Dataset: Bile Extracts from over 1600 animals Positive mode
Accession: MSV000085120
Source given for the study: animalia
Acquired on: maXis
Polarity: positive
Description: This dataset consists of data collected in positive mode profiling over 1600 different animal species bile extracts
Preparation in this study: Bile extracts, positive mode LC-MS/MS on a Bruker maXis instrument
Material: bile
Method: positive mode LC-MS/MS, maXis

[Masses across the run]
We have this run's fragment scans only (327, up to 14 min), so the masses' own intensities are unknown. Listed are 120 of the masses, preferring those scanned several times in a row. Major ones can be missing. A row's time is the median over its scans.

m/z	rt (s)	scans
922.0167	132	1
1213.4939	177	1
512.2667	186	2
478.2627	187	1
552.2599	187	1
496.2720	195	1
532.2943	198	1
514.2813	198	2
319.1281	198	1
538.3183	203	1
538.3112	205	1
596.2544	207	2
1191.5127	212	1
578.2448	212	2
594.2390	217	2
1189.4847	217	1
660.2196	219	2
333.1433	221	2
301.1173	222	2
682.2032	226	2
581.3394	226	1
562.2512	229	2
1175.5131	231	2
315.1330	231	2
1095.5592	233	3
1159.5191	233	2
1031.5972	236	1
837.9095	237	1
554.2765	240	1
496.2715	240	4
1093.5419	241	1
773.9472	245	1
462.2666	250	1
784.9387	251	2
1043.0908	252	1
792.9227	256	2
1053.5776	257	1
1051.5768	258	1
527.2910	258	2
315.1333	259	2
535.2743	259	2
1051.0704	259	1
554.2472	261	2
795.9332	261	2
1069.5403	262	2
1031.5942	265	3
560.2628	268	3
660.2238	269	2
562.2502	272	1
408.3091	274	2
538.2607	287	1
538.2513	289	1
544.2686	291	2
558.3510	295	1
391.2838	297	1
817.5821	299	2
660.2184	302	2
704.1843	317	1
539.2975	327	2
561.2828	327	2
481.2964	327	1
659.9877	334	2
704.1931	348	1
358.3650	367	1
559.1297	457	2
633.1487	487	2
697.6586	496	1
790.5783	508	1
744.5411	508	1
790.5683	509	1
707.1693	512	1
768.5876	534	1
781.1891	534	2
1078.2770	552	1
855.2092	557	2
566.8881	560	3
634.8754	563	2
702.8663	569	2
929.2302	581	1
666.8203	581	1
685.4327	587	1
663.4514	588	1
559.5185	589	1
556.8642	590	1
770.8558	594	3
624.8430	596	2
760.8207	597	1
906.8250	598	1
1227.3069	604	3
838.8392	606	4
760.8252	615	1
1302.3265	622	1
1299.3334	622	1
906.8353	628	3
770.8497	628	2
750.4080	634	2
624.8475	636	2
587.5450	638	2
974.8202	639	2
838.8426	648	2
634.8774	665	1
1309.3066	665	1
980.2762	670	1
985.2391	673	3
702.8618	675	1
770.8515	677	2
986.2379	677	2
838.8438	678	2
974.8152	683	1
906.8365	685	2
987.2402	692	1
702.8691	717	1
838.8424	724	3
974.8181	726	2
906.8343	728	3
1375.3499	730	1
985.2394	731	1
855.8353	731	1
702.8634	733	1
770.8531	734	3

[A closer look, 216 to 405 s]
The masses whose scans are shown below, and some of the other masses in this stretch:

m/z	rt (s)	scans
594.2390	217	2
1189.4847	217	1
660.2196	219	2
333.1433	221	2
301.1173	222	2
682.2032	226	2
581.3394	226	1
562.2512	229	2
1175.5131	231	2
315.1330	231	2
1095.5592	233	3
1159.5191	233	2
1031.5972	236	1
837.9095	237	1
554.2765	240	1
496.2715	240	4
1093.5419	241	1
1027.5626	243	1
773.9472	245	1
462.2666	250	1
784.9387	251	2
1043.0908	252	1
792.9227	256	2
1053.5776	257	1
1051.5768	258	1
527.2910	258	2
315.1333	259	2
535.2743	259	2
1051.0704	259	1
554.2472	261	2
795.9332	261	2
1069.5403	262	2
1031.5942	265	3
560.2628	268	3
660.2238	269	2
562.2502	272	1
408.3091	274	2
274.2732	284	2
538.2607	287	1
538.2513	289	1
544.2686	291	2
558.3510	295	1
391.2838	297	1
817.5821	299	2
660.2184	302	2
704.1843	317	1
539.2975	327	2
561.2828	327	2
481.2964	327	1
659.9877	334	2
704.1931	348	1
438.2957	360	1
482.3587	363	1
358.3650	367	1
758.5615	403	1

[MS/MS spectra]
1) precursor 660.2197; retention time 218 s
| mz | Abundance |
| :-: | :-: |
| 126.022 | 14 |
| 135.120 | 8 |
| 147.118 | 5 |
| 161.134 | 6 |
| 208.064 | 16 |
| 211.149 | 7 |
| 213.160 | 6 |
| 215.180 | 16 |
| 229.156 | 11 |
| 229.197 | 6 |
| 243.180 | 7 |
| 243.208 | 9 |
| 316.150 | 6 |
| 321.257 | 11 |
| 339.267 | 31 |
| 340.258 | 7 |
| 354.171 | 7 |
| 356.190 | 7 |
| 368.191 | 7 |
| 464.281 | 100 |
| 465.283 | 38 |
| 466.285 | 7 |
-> Likely formula C26H45NO12S3 ([M+H]+, ion C26H46NO12S3+). Likely class: Steroids and steroid derivatives.
Assigned peaks: 126.022: C2H8NO3S+ | 147.118: C11H15+ | 161.134: C12H17+ | 208.064: C7H14NO4S+ | 215.180: C16H23+ | 229.156: C16H21O+ | 243.180: C14H27OS+ | 243.208: C18H27+ | 321.257: C24H33+ | 339.267: C24H35O+
Structure candidates for C26H45NO12S3 [M+H]+, most likely first: CC(CCC(=O)NCCS(=O)(=O)O)C1CCC2C3CCC4CC(OS(=O)(=O)O)CCC4(C)C3CC(OS(=O)(=O)O)C12C (in silico), p=13% | something else, p=87%

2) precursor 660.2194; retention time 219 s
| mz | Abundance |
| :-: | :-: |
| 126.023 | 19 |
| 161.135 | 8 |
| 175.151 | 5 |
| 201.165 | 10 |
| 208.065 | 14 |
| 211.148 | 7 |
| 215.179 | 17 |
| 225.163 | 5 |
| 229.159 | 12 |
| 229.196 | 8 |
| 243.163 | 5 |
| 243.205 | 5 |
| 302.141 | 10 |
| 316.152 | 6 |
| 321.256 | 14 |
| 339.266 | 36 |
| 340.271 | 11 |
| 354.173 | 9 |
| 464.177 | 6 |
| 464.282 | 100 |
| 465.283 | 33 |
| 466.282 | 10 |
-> Likely formula C26H45NO12S3 ([M+H]+, ion C26H46NO12S3+). Likely class: Steroids and steroid derivatives.
Assigned peaks: 126.023: C2H8NO3S+ | 161.135: C9H21S+ | 175.151: C10H23S+ | 208.065: C7H14NO4S+ | 211.148: C16H19+ | 215.179: C16H23+ | 225.163: C17H21+ | 229.159: C16H21O+ | 316.152: C18H22NO4+ | 321.256: C24H33+ | 339.266: C24H35O+ | 466.282: C22H44NO7S+
Structure candidates for C26H45NO12S3 [M+H]+, most likely first: CC(CCC(=O)NCCS(=O)(=O)O)C1CCC2C3CCC4CC(OS(=O)(=O)O)CCC4(C)C3CC(OS(=O)(=O)O)C12C (in silico), p=13% | something else, p=87%

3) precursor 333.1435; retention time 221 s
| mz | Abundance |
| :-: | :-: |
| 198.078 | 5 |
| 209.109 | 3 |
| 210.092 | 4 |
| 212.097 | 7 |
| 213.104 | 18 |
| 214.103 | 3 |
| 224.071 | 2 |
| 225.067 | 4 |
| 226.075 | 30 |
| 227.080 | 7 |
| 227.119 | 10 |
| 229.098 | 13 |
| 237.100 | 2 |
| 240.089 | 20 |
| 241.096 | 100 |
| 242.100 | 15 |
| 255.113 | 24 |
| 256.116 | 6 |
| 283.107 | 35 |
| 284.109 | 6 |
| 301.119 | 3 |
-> Likely formula C17H20N2O5 ([M+H]+, ion C17H21N2O5+).
Assigned peaks: 198.078: C9H12NO4+ | 213.104: C13H13N2O+ | 227.119: C14H15N2O+ | 229.098: C13H13N2O2+ | 241.096: C14H13N2O2+ (loss of C3H8O3) | 255.113: C15H15N2O2+ (loss of C2H6O3) | 283.107: C16H15N2O3+

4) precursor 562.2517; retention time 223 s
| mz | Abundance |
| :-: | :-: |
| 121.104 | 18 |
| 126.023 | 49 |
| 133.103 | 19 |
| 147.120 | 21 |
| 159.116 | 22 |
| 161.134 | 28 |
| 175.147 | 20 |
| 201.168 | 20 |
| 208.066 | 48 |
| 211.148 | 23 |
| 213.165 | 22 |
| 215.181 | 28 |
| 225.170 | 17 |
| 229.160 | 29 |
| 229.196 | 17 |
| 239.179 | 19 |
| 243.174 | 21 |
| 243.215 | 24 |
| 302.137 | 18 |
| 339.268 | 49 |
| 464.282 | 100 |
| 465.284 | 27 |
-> The ion is C26H44NO8S2+. Likely class: Steroids and steroid derivatives.
Assigned peaks: 126.023: C2H8NO3S+ | 147.120: C8H19S+ | 159.116: C12H15+ | 161.134: C12H17+ | 175.147: C13H19+ | 201.168: C12H25S+ | 208.066: C7H14NO4S+ | 211.148: C16H19+ | 213.165: C16H21+ | 225.170: C14H25S+ | 229.196: C17H25+ | 239.179: C18H23+ | 243.174: C17H23O+ | 243.215: C15H31S+ | 302.137: C17H20NO4+ | 339.268: C24H35O+ | 464.282: C26H42NO4S+ (loss of H2O4S)

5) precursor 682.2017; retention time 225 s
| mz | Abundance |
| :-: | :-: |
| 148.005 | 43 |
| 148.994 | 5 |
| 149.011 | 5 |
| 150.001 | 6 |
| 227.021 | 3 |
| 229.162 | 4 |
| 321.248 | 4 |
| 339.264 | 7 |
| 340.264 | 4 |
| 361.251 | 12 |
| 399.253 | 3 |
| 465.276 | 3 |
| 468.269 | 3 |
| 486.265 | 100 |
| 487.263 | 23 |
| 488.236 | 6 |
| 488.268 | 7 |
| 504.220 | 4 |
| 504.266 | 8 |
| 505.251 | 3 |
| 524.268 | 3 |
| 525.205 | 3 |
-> Likely formula C26H45NO12S3 ([M+Na]+, ion C26H45NNaO12S3+). Likely class: Steroids and steroid derivatives.
Assigned peaks: 229.162: C13H25OS+ | 321.248: C17H37O3S+ | 339.264: C22H36NaO+
Structure candidates for C26H45NO12S3 [M+Na]+, most likely first: CC(CCC(=O)NCCS(=O)(=O)O)C1CCC2C3CCC4CC(OS(=O)(=O)O)CCC4(C)C3CC(OS(=O)(=O)O)C12C (in silico), p=11% | CC(CCC(=O)NCCS(=O)(=O)O)C1CCC2C3C(OS(=O)(=O)O)CC4CC(OS(=O)(=O)O)CCC4(C)C3CCC12C (in silico), p=4% | something else, p=85%

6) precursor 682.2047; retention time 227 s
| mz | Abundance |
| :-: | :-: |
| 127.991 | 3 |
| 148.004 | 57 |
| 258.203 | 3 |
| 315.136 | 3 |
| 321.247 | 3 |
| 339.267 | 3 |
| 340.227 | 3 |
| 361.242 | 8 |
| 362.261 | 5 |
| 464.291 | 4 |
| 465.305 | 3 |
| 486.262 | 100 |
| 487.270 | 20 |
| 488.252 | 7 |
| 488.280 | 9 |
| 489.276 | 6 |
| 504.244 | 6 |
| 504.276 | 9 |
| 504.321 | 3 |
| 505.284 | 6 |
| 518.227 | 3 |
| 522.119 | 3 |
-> Likely formula C26H45NO12S3 ([M+Na]+, ion C26H45NNaO12S3+). Likely class: Steroids and steroid derivatives.
Assigned peaks: 505.284: C25H45O8S+

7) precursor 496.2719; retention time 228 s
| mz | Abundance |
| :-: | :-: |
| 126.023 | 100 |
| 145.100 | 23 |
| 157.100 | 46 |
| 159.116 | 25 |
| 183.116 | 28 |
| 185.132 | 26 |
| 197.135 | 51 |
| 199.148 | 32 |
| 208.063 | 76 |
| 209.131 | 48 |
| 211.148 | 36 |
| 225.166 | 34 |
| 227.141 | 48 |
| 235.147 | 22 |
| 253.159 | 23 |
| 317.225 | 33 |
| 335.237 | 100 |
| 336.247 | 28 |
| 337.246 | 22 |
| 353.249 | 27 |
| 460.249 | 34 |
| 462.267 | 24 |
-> The ion is C26H42NO6S+. Likely class: Steroids and steroid derivatives.
Assigned peaks: 126.023: C2H8NO3S+ | 145.100: C11H13+ | 157.100: C12H13+ | 159.116: C12H15+ | 183.116: C14H15+ | 185.132: C14H17+ | 199.148: C15H19+ | 208.063: C7H14NO4S+ | 209.131: C16H17+ | 211.148: C16H19+ | 227.141: C16H19O+ | 235.147: C18H19+ | 317.225: C24H29+ | 460.249: C26H38NO4S+ (loss of 2 H2O)

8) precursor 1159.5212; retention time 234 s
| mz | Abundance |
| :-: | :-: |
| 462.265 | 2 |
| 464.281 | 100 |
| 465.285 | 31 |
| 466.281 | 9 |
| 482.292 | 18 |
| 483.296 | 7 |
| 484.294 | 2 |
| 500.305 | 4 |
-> [2M+H]+ of C26H45NO9S2; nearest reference CC(CCC(=O)NCCS(=O)(=O)O)C1CCC2C3CCC4CC(OS(=O)(=O)O)CCC4(C)C3CC(O)C12C, or a close isomer.

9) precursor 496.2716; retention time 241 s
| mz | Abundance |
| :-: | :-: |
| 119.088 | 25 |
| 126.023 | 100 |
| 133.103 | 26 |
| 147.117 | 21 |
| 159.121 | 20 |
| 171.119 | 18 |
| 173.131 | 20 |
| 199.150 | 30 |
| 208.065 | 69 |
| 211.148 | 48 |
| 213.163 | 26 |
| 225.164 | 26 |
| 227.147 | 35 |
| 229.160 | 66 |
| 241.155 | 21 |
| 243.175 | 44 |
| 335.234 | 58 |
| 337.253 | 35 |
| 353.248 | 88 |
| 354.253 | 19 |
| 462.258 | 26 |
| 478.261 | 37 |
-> The ion is C26H42NO6S+. Likely class: Steroids and steroid derivatives.
Assigned peaks: 119.088: C6H15S+ | 126.023: C2H8NO3S+ | 147.117: C11H15+ | 159.121: C9H19S+ | 173.131: C13H17+ | 208.065: C7H14NO4S+ | 211.148: C16H19+ | 213.163: C16H21+ | 225.164: C17H21+ | 227.147: C13H23OS+ | 335.234: C24H31O+ | 478.261: C26H40NO5S+ (loss of H2O)

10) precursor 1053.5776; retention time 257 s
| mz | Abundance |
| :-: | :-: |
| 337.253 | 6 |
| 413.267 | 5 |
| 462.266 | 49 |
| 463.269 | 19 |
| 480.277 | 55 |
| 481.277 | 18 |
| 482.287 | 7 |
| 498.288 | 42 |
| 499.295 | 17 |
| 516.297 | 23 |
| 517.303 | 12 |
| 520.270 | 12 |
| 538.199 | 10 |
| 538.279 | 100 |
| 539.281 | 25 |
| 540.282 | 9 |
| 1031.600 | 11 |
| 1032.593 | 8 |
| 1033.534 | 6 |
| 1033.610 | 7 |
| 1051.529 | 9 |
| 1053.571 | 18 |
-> The ion is C52H90N2NaO14S2+. Likely class: Steroids and steroid derivatives.

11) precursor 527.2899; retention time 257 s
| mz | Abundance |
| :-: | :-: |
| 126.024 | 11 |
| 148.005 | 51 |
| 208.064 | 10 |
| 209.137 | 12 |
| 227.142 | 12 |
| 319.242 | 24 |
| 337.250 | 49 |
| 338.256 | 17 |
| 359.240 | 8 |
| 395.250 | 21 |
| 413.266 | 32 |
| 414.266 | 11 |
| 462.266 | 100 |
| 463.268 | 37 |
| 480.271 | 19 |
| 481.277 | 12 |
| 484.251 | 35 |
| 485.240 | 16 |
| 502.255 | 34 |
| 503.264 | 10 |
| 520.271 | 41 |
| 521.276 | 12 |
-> Best ion formula, uncertain: C27H43O10+. A better scan would help confirm this.
Assigned peaks: 209.137: C9H21O5+ | 227.142: C16H19O+ | 319.242: C24H31+ | 337.250: C24H33O+ | 413.266: C26H37O4+ | 481.277: C26H41O8+ (loss of CH2O2) | 485.240: C24H37O10+ (loss of C3H6)

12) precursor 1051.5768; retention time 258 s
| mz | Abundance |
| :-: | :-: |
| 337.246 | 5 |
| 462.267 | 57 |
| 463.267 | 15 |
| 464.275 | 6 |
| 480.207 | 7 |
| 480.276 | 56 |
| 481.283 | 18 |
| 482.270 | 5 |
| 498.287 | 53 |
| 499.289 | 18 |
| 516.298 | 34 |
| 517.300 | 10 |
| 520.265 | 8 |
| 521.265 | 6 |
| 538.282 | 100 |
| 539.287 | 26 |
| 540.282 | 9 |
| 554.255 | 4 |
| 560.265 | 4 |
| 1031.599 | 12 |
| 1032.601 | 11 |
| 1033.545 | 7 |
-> Best ion formula, uncertain: C54H89N2O14P2+. The call may need more than this one scan.

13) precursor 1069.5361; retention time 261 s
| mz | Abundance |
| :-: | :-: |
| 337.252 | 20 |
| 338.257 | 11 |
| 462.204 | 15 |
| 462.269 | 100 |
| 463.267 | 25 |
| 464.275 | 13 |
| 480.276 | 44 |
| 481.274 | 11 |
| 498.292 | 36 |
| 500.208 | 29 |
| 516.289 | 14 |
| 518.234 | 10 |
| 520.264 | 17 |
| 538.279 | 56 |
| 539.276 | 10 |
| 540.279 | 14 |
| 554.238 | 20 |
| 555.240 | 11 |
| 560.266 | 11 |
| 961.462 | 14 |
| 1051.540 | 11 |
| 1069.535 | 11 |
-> Best ion formula, uncertain: C52H90KN2O14S2+. This ion alone may not settle the call.
Assigned peaks: 1051.540: C52H88KN2O13S2+ (loss of H2O) | 1069.535: C52H90KN2O14S2+ precursor

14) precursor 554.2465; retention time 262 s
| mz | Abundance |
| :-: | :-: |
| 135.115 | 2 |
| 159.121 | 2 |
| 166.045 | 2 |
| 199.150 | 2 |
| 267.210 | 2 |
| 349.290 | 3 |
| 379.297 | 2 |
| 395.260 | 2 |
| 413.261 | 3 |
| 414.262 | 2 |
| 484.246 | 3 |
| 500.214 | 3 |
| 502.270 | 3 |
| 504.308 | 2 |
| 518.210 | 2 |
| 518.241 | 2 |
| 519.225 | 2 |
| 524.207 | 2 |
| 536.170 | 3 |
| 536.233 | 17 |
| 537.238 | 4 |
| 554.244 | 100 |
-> Best ion formula, uncertain: C29H36N3O8+. A better scan would help confirm this.

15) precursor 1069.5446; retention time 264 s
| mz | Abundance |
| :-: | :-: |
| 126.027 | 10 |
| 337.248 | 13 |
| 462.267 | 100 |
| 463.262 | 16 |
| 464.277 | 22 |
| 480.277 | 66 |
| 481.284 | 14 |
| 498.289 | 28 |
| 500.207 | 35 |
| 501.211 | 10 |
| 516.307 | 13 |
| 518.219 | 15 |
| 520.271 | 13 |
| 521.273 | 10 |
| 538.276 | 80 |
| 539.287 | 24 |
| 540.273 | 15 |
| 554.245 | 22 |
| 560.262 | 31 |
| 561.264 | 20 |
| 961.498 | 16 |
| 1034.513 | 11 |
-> The ion is C52H90KN2O14S2+. This ion alone may not settle the call.
Assigned peaks: 1034.513: C52H85KNO13S2+ (loss of H2O + NH3)

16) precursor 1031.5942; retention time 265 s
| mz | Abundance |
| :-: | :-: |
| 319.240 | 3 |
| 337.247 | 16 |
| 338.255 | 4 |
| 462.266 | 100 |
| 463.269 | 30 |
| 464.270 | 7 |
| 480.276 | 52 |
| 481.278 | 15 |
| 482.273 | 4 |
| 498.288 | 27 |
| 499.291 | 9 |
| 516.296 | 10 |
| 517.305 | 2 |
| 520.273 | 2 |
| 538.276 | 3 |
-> The ion is C52H91N2O14S2+. Likely class: Steroids and steroid derivatives.

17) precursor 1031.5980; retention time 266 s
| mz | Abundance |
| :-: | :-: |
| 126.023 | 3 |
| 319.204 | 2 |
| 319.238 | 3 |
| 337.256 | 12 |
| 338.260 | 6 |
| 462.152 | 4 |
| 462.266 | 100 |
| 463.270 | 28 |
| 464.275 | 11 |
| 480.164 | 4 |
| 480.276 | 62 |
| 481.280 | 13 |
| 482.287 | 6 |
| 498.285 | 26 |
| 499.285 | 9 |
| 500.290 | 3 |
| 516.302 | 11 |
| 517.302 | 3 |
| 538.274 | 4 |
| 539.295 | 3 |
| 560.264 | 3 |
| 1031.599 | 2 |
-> The ion is C52H91N2O14S2+. Likely class: Steroids and steroid derivatives.

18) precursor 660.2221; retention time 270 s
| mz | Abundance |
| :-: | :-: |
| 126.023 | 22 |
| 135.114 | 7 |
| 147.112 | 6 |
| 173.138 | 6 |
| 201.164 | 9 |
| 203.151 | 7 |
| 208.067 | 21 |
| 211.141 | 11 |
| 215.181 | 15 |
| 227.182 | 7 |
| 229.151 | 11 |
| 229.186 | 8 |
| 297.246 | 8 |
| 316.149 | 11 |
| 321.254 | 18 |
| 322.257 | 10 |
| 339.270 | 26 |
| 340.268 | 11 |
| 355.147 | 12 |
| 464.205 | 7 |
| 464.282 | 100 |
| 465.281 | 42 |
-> Likely formula C26H45NO12S3 ([M+H]+, ion C26H46NO12S3+). Likely class: Steroids and steroid derivatives.
Assigned peaks: 126.023: C2H8NO3S+ | 173.138: C10H21S+ | 201.164: C15H21+ | 340.268: C20H38NOS+
Structure candidates for C26H45NO12S3 [M+H]+, most likely first: CC(CCC(=O)NCCS(=O)(=O)O)C1CCC2C3C(OS(=O)(=O)O)CC4CC(OS(=O)(=O)O)CCC4(C)C3CCC12C (in silico), p=12% | CC(CCC(=O)NCCS(=O)(=O)O)C1CCC2C3CCC4CC(OS(=O)(=O)O)C(OS(=O)(=O)O)CC4(C)C3CCC12C, p=7% | CC(CCC(=O)NCCS(=O)(=O)O)C1CCC2C3CCC4CC(OS(=O)(=O)O)CCC4(C)C3CC(OS(=O)(=O)O)C12C (in silico), p=5% | something else, p=76%

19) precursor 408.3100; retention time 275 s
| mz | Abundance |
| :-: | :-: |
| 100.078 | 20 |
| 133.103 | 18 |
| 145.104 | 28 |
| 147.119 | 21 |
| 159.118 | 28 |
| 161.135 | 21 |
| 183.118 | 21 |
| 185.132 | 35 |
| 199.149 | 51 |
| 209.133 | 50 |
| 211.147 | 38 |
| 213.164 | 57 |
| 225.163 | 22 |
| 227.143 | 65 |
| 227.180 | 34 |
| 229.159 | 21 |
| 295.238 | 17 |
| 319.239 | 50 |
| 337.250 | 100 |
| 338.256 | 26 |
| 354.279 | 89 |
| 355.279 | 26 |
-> Likely formula C24H41NO4 ([M+H]+, ion C24H42NO4+). Likely class: Steroids and steroid derivatives.
Assigned peaks: 133.103: C10H13+ | 147.119: C11H15+ | 159.118: C12H15+ | 183.118: C14H15+ | 185.132: C14H17+ | 199.149: C15H19+ | 209.133: C16H17+ | 211.147: C16H19+ | 213.164: C16H21+ | 337.250: C24H33O+ | 354.279: C24H36NO+ (loss of 3 H2O)
Structure candidates for C24H41NO4 [M+H]+, most likely first: CC(CCC(N)=O)C1CCC2C3C(O)CC4CC(O)CCC4(C)C3CC(O)C12C, p=45% | CC(CCC(=O)O)C1CCC2C3C(O)CC4CC(N)CCC4(C)C3CC(O)C12C, p=5% | something else, p=50%

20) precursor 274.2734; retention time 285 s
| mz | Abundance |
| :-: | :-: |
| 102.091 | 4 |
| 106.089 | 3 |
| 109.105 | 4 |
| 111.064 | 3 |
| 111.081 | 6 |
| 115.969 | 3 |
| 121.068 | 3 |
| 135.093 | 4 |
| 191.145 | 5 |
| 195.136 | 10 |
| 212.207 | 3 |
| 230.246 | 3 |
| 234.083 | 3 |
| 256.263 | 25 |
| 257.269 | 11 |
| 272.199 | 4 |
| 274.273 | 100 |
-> Likely formula C16H35NO2 ([M+H]+, ion C16H36NO2+).
Assigned peaks: 102.091: C5H12NO+ | 111.081: C7H11O+ | 230.246: C14H32NO+ (loss of C2H4O) | 256.263: C16H34NO+ (loss of H2O) | 274.273: C16H36NO2+ precursor
Structure candidates for C16H32O2 [M+NH4]+, most likely first: Palmitic acid, CCCCCCCCCCCCCCCC(=O)O, p=13% | something else, p=87%

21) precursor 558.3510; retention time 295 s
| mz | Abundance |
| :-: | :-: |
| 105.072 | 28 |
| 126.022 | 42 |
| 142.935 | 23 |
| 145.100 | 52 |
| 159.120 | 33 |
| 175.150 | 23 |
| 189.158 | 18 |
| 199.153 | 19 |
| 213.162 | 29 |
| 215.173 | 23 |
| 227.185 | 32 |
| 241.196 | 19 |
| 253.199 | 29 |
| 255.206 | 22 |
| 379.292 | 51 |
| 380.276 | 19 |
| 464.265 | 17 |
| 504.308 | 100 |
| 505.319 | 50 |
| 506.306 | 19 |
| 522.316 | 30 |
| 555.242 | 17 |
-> Likely formula C29H51NO7S ([M+H]+, ion C29H52NO7S+). Likely class: Steroids and steroid derivatives. A better scan would help confirm this.
Assigned peaks: 126.022: C2H8NO3S+ | 145.100: C11H13+ | 159.120: C9H19S+ | 199.153: C12H23S+ | 213.162: C16H21+ | 227.185: C14H27S+ | 241.196: C18H25+ | 253.199: C16H29S+ | 464.265: C22H42NO7S+ (loss of C7H10) | 505.319: C26H49O7S+ (loss of C3H3N)
Structure candidates for C29H51NO7S [M+H]+, most likely first: CC(CCCC(C)C1CCC2C3C(O)CC4CC(O)CCC4(C)C3CC(O)C12C)C(=O)NCCS(=O)(=O)O, p=5% | CC(CCCC(C)C1CCC2C3C(O)CC4CC(O)CC(O)C4(C)C3CCC12C)C(=O)NCCS(=O)(=O)O, p=3% | CC(CCC(O)C(C)C(=O)NCCS(=O)(=O)O)C1CCC2C3C(O)CC4CC(O)CCC4(C)C3CCC12C (in silico), p=3% | something else, p=89%

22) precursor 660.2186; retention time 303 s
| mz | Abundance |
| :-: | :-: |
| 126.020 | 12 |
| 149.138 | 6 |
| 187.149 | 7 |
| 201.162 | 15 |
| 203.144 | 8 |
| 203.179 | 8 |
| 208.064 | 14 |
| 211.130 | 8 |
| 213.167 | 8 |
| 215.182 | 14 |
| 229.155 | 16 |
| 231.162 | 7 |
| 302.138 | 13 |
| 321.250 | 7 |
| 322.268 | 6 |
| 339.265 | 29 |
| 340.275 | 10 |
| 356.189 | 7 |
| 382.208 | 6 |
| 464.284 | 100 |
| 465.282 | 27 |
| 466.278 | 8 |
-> Likely formula C26H45NO12S3 ([M+H]+, ion C26H46NO12S3+). Likely class: Steroids and steroid derivatives.
Assigned peaks: 187.149: C14H19+ | 201.162: C15H21+ | 203.179: C15H23+ | 208.064: C7H14NO4S+ | 213.167: C13H25S+ | 215.182: C13H27S+ | 302.138: C17H20NO4+ | 339.265: C24H35O+ | 464.284: C23H46NO4S2+
Structure candidates for C26H45NO12S3 [M+H]+, most likely first: CC(CCC(=O)NCCS(=O)(=O)O)C1CCC2C3CCC4CC(OS(=O)(=O)O)CCC4(C)C3CC(OS(=O)(=O)O)C12C (in silico), p=13% | something else, p=87%

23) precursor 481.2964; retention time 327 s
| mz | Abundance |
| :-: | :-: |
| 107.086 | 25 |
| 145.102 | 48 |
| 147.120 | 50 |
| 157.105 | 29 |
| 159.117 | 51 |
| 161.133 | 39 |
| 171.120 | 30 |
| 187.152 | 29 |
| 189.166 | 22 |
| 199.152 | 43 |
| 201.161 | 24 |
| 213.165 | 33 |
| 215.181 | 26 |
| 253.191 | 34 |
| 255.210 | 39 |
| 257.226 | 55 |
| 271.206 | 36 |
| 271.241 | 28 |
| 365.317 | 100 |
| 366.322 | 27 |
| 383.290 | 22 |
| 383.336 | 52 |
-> Likely formula C27H48O7S ([M+H-2H2O]+, ion C27H45O5S+). Likely class: Steroids and steroid derivatives.
Assigned peaks: 107.086: C8H11+ | 145.102: C11H13+ | 147.120: C8H19S+ | 157.105: C9H17S+ | 159.117: C12H15+ | 161.133: C12H17+ | 171.120: C10H19S+ | 187.152: C11H23S+ | 199.152: C12H23S+ | 255.210: C19H27+ | 257.226: C19H29+ | 271.241: C20H31+

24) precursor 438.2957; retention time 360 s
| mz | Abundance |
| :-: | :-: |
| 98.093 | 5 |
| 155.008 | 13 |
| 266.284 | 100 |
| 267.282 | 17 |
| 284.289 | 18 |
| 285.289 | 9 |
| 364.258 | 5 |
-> Tentatively the lipid LPE O-16:1 (C21H44NO6P, [M+H]+). A better scan would help confirm this.
Assigned peaks: 266.284: C18H36N+ | 364.258: C18H39NO4P+ (loss of C3H6O2)

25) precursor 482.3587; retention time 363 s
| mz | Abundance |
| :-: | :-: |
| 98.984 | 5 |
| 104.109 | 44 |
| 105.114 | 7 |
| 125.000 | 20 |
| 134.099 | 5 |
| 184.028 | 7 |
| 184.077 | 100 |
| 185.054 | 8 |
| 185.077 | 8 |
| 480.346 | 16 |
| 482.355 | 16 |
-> The ion is C24H53NO6P+.

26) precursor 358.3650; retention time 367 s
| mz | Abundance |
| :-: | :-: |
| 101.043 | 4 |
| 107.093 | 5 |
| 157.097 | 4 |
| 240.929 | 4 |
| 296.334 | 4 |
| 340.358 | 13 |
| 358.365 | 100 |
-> The ion is C22H48NO2+. A better scan would help confirm this.

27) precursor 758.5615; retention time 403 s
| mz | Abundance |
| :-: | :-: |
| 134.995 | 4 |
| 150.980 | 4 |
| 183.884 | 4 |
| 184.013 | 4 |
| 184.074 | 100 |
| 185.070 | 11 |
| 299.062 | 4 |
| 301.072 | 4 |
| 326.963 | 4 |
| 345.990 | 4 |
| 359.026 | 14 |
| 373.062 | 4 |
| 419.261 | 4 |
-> Best ion formula, uncertain: C42H81NO8P+.

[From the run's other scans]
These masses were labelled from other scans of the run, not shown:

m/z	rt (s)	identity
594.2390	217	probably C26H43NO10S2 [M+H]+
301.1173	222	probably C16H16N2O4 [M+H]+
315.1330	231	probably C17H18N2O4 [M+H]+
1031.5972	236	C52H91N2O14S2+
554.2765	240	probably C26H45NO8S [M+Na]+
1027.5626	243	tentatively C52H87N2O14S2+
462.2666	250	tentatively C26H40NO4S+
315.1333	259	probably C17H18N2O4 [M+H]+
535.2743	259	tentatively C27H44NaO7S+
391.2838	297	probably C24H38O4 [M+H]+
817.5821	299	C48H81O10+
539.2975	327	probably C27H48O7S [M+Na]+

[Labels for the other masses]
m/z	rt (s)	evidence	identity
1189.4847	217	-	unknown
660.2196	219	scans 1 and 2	probably C26H45NO12S3 [M+H]+
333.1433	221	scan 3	probably C17H20N2O5 [M+H]+
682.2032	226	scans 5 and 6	probably C26H45NO12S3 [M+Na]+
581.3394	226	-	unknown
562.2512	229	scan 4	C26H44NO8S2+
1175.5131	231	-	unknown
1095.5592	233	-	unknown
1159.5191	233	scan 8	tentatively CC(CCC(=O)NCCS(=O)(=O)O)C1CCC2C3CCC4CC(OS(=O)(=O)O)CCC4(C)C3CC(O)C12C or an isomer, C26H45NO9S2 [2M+H]+
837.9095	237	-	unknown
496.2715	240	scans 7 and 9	C26H42NO6S+
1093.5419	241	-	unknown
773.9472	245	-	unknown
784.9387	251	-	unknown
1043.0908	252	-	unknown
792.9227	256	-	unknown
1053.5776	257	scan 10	C52H90N2NaO14S2+
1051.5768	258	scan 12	tentatively C54H89N2O14P2+
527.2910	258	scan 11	tentatively C27H43O10+
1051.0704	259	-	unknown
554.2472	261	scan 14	tentatively C29H36N3O8+
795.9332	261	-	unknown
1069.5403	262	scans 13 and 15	tentatively C52H90KN2O14S2+
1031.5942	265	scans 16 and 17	C52H91N2O14S2+
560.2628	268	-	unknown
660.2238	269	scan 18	probably C26H45NO12S3 [M+H]+
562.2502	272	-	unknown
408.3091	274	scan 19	probably C24H41NO4 [M+H]+
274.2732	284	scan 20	probably C16H35NO2 [M+H]+
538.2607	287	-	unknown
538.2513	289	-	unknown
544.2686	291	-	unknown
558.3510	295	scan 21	probably C29H51NO7S [M+H]+
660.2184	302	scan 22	probably C26H45NO12S3 [M+H]+
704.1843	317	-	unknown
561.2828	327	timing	probably [M+2Na-H]+ of the molecule that gives 539.2975 (C27H48O7S)
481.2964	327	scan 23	probably C27H48O7S [M+H-2H2O]+
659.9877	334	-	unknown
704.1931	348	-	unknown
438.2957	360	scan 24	tentatively LPE O-16:1, C21H44NO6P [M+H]+
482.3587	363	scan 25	probably C24H53NO6P+
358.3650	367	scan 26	probably C22H48NO2+
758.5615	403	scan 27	tentatively C42H81NO8P+

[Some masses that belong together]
- At 327 s, 2 masses probably come from one molecule, C27H48O7S: 539.2975 [M+Na]+ and 561.2828 [M+2Na-H]+.